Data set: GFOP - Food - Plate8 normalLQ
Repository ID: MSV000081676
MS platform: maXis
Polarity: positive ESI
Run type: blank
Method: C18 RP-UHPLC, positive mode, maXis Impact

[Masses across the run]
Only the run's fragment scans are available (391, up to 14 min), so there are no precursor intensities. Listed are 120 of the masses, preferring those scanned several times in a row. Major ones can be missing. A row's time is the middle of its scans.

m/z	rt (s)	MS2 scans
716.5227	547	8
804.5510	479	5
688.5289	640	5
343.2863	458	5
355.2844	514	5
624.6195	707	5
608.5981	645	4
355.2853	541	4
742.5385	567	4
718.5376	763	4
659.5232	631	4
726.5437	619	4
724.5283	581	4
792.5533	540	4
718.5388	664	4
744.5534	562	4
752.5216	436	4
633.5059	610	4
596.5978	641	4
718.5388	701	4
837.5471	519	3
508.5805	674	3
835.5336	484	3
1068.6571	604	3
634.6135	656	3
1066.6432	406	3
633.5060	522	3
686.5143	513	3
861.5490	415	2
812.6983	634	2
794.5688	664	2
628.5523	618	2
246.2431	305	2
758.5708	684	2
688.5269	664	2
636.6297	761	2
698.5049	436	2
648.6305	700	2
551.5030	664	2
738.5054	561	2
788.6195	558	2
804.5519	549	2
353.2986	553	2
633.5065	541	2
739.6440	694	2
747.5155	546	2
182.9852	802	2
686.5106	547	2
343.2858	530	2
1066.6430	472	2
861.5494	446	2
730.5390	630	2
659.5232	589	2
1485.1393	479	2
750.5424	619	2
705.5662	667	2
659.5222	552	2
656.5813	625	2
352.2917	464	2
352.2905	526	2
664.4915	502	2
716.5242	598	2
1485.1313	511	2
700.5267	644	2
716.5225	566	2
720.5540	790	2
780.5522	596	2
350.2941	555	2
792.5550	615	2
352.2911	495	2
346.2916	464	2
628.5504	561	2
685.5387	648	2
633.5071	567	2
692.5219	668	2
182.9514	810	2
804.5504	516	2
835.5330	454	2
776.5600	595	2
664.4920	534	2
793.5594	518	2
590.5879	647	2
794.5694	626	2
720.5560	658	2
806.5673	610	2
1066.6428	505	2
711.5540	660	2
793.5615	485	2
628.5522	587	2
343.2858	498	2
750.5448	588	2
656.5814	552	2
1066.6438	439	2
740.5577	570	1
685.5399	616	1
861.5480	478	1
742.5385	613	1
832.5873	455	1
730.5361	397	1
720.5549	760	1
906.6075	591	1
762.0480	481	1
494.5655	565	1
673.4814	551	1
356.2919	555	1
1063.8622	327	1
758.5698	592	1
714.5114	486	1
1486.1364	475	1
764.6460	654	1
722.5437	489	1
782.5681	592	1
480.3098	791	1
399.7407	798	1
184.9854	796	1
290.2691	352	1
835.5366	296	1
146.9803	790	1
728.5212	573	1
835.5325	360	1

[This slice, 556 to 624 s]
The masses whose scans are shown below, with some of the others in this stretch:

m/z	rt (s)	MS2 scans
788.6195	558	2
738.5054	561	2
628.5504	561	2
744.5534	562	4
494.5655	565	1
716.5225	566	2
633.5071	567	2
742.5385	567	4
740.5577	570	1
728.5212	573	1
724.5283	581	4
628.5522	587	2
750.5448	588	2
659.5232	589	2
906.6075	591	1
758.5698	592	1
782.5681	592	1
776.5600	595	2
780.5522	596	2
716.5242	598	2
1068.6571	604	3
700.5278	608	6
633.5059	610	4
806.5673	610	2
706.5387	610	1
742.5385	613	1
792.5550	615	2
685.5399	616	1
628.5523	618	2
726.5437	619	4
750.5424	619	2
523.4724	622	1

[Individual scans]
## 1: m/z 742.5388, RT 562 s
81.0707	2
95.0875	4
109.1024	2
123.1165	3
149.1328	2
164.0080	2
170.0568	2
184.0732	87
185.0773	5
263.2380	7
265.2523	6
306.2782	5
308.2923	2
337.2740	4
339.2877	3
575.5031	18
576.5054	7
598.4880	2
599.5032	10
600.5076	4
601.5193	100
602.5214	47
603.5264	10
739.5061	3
The ion is C41H77NO8P+. Confidence 0.99. Class: Glycerophospholipids.
Annotated peaks: 601.5193 C39H69O4+; 599.5032 C39H67O4+; 575.5031 C37H67O4+; 337.2740 C21H37O3+; 306.2782 C20H36NO+; 265.2523 C18H33O+; 263.2380 C18H31O+

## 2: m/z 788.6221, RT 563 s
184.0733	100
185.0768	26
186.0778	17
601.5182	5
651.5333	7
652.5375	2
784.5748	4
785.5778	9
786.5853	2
Likely formula C44H86NO8P ([M+H]+, ion C44H87NO8P+). Confidence 0.94.

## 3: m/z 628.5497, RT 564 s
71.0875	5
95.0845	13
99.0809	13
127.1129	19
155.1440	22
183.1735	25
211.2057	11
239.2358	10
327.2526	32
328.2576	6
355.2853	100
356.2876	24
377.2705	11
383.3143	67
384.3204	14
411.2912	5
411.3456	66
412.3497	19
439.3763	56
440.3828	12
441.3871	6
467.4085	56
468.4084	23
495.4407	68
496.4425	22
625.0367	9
triacylglycerol; TG 34:0; C37H70O6; [M+NH4]+.
Annotated peaks: 495.4407 C31H59O4+; 467.4085 C29H55O4+; 439.3763 C27H51O4+; 411.3456 C25H47O4+; 383.3143 C23H43O4+; 355.2853 C21H39O4+; 327.2526 C19H35O4+; 239.2358 C16H31O+; 211.2057 C14H27O+; 183.1735 C12H23O+; 99.0809 C6H11O+; 95.0845 C7H11+

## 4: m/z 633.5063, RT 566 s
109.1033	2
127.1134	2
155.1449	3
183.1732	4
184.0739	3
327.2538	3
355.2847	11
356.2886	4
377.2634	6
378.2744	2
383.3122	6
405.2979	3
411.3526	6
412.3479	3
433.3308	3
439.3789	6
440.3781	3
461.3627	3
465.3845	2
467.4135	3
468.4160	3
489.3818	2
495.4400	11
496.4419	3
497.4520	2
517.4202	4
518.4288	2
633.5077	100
Likely formula C37H70O6 ([M+Na]+, ion C37H70NaO6+). Confidence 0.95. Class: Glycerolipids.
Annotated peaks: 633.5077 C37H70NaO6+ (precursor); 517.4202 C31H58NaO4+; 461.3627 C27H50NaO4+; 439.3789 C27H51O4+; 433.3308 C25H46NaO4+; 405.2979 C23H42NaO4+; 383.3122 C21H44NaO4+; 355.2847 C21H39O4+; 327.2538 C19H35O4+

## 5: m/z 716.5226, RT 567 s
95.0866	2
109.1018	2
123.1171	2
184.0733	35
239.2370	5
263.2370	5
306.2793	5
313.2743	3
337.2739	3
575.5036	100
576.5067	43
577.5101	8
The ion is C39H75NO8P+. Confidence 1.00. Class: Glycerophospholipids.
Annotated peaks: 575.5036 C37H67O4+; 306.2793 C20H36NO+; 263.2370 C18H31O+; 239.2370 C16H31O+

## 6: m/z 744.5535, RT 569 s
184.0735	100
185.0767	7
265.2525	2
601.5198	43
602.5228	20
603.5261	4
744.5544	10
The ion is C41H79NO8P+. Confidence 0.99. Class: Glycerophospholipids.
Annotated peaks: 744.5544 C41H79NO8P+ (precursor); 601.5198 C39H69O4+

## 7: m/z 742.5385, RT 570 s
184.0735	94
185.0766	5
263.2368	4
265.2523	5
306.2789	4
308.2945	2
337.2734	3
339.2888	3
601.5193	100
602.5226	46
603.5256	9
The ion is C41H77NO8P+. Confidence 0.99. Class: Glycerophospholipids.
Annotated peaks: 601.5193 C39H69O4+; 265.2523 C18H33O+

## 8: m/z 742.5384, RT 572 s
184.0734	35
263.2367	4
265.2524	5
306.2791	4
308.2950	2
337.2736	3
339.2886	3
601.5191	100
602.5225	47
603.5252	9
The ion is C41H77NO8P+. Confidence 0.99. Class: Glycerophospholipids.
Annotated peaks: 601.5191 C39H69O4+; 265.2524 C18H33O+; 263.2367 C18H31O+

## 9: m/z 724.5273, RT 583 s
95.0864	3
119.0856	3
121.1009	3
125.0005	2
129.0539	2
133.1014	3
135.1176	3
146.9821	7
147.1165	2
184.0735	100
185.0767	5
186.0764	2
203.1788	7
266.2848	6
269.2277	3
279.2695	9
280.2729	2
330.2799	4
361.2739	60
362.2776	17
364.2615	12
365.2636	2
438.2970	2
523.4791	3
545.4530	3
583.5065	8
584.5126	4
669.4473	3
The ion is C41H75NO7P+. Confidence 0.99. Class: Glycerophospholipids.
Annotated peaks: 583.5065 C39H67O3+; 361.2739 C23H37O3+; 279.2695 C19H35O+; 266.2848 C18H36N+; 203.1788 C15H23+

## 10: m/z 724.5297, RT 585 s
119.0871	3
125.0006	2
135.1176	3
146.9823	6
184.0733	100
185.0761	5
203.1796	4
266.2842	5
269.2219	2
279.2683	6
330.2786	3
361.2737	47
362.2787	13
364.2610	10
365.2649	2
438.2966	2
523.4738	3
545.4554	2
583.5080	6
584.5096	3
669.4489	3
The ion is C41H75NO7P+. Confidence 0.99. Class: Glycerophospholipids.
Annotated peaks: 583.5080 C39H67O3+; 364.2610 C18H39NO4P+; 361.2737 C23H37O3+; 279.2683 C19H35O+; 266.2842 C18H36N+; 203.1796 C15H23+

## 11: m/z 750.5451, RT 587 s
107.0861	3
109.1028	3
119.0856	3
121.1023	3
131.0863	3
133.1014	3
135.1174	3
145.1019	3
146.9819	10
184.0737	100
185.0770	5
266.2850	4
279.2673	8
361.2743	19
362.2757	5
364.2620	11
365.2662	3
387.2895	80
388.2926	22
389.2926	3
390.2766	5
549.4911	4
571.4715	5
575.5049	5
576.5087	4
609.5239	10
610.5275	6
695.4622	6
The ion is C43H77NO7P+. Confidence 1.00.
Annotated peaks: 609.5239 C41H69O3+; 575.5049 C37H67O4+; 571.4715 C37H63O4+; 390.2766 C20H41NO4P+; 387.2895 C25H39O3+; 361.2743 C23H37O3+; 279.2673 C19H35O+; 266.2850 C18H36N+

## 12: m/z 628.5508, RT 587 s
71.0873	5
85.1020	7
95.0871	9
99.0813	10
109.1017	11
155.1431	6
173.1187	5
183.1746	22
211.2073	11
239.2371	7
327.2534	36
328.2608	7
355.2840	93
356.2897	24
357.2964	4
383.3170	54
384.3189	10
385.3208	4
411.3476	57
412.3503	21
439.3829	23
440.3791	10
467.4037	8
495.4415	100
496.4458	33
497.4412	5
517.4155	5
[M+NH4]+ of TG 34:0, C37H70O6 (rule-based lipid annotation). Only the total of carbons and double bonds is known.
Annotated peaks: 495.4415 C31H59O4+; 411.3476 C25H47O4+; 383.3170 C23H43O4+; 355.2840 C21H39O4+; 327.2534 C19H35O4+; 239.2371 C16H31O+; 183.1746 C12H23O+; 155.1431 C10H19O+; 109.1017 C8H13+; 99.0813 C6H11O+; 85.1020 C6H13+

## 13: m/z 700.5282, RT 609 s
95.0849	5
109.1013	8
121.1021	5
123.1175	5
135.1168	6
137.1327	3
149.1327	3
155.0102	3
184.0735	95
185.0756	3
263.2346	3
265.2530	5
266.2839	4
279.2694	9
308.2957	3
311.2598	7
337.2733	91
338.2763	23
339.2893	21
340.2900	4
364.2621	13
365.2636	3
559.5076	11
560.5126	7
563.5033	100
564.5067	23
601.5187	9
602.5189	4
The ion is C39H75NO7P+. Confidence 0.97. Class: Glycerophospholipids.
Annotated peaks: 601.5187 C39H69O4+; 563.5033 C36H67O4+; 559.5076 C37H67O3+; 339.2893 C21H39O3+; 337.2733 C21H37O3+; 279.2694 C19H35O+; 266.2839 C18H36N+; 265.2530 C18H33O+; 135.1168 C10H15+; 123.1175 C9H15+; 121.1021 C9H13+; 109.1013 C8H13+; 95.0849 C7H11+

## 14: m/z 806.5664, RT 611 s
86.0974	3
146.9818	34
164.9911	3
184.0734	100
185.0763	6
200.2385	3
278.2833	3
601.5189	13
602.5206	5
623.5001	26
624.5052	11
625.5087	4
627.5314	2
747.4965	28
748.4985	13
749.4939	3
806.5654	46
Likely formula C46H80NO8P ([M+H]+, ion C46H81NO8P+). Confidence 0.93.
Annotated peaks: 806.5654 C46H81NO8P+ (precursor); 747.4965 C43H72O8P+ loss of C3H9N; 601.5189 C39H69O4+

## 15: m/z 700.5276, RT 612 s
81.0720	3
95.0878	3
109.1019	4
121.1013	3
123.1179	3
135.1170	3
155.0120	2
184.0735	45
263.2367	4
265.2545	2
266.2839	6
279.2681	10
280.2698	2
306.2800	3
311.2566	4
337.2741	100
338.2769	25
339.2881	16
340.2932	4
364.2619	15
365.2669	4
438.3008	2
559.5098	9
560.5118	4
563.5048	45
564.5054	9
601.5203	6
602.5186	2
The ion is C39H75NO7P+. Confidence 0.97. Class: Glycerophospholipids.
Annotated peaks: 601.5203 C39H69O4+; 563.5048 C36H67O4+; 559.5098 C37H67O3+; 339.2881 C21H39O3+; 337.2741 C21H37O3+; 279.2681 C19H35O+; 266.2839 C18H36N+; 263.2367 C18H31O+; 109.1019 C8H13+

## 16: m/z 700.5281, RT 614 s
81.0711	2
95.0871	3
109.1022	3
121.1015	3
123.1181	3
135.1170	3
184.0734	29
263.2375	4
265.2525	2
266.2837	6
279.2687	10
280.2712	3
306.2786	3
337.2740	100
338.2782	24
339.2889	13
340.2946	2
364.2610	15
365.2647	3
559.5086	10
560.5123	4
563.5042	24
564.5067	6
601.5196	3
The ion is C39H75NO7P+. Confidence 1.00. Class: Glycerophospholipids.
Annotated peaks: 563.5042 C36H67O4+; 559.5086 C37H67O3+; 364.2610 C18H39NO4P+; 339.2889 C21H39O3+; 337.2740 C21H37O3+; 279.2687 C19H35O+; 266.2837 C18H36N+; 263.2375 C18H31O+

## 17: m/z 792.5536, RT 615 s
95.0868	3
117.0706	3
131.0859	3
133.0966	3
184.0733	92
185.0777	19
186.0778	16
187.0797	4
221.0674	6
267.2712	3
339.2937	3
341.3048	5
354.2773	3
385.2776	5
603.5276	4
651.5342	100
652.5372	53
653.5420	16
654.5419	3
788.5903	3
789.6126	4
The ion is C45H79NO8P+. Confidence 1.00. Class: Glycerophospholipids.
Annotated peaks: 651.5342 C43H71O4+; 341.3048 C21H41O3+

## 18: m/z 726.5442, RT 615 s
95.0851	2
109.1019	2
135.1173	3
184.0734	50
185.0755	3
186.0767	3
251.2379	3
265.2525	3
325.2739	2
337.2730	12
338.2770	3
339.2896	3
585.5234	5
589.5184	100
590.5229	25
The ion is C41H77NO7P+. Confidence 0.99. Class: Glycerophospholipids.
Annotated peaks: 589.5184 C38H69O4+; 585.5234 C39H69O3+; 337.2730 C21H37O3+

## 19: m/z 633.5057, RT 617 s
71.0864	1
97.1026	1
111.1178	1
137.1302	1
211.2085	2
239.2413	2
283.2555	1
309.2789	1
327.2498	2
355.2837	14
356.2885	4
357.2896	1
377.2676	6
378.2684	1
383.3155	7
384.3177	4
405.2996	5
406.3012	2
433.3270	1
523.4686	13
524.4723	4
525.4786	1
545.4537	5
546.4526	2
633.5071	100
Likely formula C37H70O6 ([M+Na]+, ion C37H70NaO6+). Confidence 0.99. Class: Glycerolipids.
Annotated peaks: 633.5071 C37H70NaO6+ (precursor); 523.4686 C31H64NaO4+; 433.3270 C25H46NaO4+; 405.2996 C23H42NaO4+; 383.3155 C23H43O4+; 377.2676 C21H38NaO4+; 327.2498 C17H36NaO4+; 309.2789 C20H37O2+; 111.1178 C8H15+; 71.0864 C5H11+

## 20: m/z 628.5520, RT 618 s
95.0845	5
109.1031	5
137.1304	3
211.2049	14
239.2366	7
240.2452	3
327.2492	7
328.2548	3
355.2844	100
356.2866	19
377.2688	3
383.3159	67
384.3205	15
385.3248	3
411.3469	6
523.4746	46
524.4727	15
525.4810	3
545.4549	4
The ion is C37H74NO6+. Confidence 1.00. Class: Glycerolipids.
Annotated peaks: 411.3469 C25H47O4+; 383.3159 C23H43O4+; 355.2844 C21H39O4+; 239.2366 C16H31O+; 211.2049 C14H27O+; 95.0845 C7H11+

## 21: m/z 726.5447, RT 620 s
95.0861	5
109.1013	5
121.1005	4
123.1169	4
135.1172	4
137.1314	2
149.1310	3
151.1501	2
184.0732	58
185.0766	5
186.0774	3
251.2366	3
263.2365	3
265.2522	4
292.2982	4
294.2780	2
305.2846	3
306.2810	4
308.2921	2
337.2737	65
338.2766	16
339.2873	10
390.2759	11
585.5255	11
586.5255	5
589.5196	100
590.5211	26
The ion is C41H77NO7P+. Confidence 0.99. Class: Glycerophospholipids.
Annotated peaks: 589.5196 C38H69O4+; 585.5255 C39H69O3+; 390.2759 C20H41NO4P+; 337.2737 C21H37O3+; 265.2522 C18H33O+; 123.1169 C9H15+; 109.1013 C8H13+; 95.0861 C7H11+

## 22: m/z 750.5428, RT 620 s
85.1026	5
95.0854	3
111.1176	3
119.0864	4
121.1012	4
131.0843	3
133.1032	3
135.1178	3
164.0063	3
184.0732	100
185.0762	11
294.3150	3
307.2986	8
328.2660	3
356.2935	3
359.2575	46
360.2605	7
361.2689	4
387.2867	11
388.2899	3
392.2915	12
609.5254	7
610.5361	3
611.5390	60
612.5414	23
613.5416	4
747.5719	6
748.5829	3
The ion is C43H77NO7P+. Confidence 1.00.
Annotated peaks: 611.5390 C41H71O3+; 609.5254 C41H69O3+; 392.2915 C20H43NO4P+; 359.2575 C23H35O3+; 307.2986 C21H39O+; 121.1012 C9H13+

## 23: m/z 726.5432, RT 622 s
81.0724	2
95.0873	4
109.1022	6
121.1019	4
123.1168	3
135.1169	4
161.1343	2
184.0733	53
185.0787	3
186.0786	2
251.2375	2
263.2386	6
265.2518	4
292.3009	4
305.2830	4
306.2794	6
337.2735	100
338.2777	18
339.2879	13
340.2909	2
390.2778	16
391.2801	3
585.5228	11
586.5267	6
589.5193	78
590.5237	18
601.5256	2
The ion is C41H77NO7P+. Confidence 0.93. Class: Glycerophospholipids.
Annotated peaks: 589.5193 C38H69O4+; 585.5228 C39H69O3+; 339.2879 C21H39O3+; 337.2735 C21H37O3+; 306.2794 C20H36NO+; 305.2830 C21H37O+; 292.3009 C20H38N+

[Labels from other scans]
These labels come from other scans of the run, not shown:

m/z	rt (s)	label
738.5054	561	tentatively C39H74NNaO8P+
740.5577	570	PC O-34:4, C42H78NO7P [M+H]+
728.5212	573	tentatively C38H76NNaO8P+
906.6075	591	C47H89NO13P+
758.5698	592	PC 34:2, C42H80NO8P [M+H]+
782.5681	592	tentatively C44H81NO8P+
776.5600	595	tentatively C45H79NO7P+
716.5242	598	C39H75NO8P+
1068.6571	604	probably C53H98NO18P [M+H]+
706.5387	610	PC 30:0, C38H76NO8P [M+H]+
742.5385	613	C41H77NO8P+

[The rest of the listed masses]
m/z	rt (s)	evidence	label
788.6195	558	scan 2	probably C44H86NO8P [M+H]+
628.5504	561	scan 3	TG 34:0, C37H70O6 [M+NH4]+
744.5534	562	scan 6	C41H79NO8P+
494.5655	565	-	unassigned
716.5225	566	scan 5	C39H75NO8P+
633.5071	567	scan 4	probably C37H70O6 [M+Na]+
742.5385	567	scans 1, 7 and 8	C41H77NO8P+
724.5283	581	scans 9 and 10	C41H75NO7P+
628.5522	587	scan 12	TG 34:0, C37H70O6 [M+NH4]+
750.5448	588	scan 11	C43H77NO7P+
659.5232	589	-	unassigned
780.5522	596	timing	probably [M+Na]+ of the molecule that gives 758.5698 (PC 34:2)
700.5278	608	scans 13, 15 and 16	C39H75NO7P+
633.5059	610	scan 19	probably C37H70O6 [M+Na]+
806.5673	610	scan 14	probably C46H80NO8P [M+H]+
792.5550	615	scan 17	C45H79NO8P+
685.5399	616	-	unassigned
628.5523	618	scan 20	C37H74NO6+
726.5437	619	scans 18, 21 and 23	C41H77NO7P+
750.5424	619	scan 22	C43H77NO7P+
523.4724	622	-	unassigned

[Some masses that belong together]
- At 592 s, 2 masses probably come from one molecule, PC 34:2 (C42H80NO8P): 758.5698 [M+H]+ and 780.5522 [M+Na]+.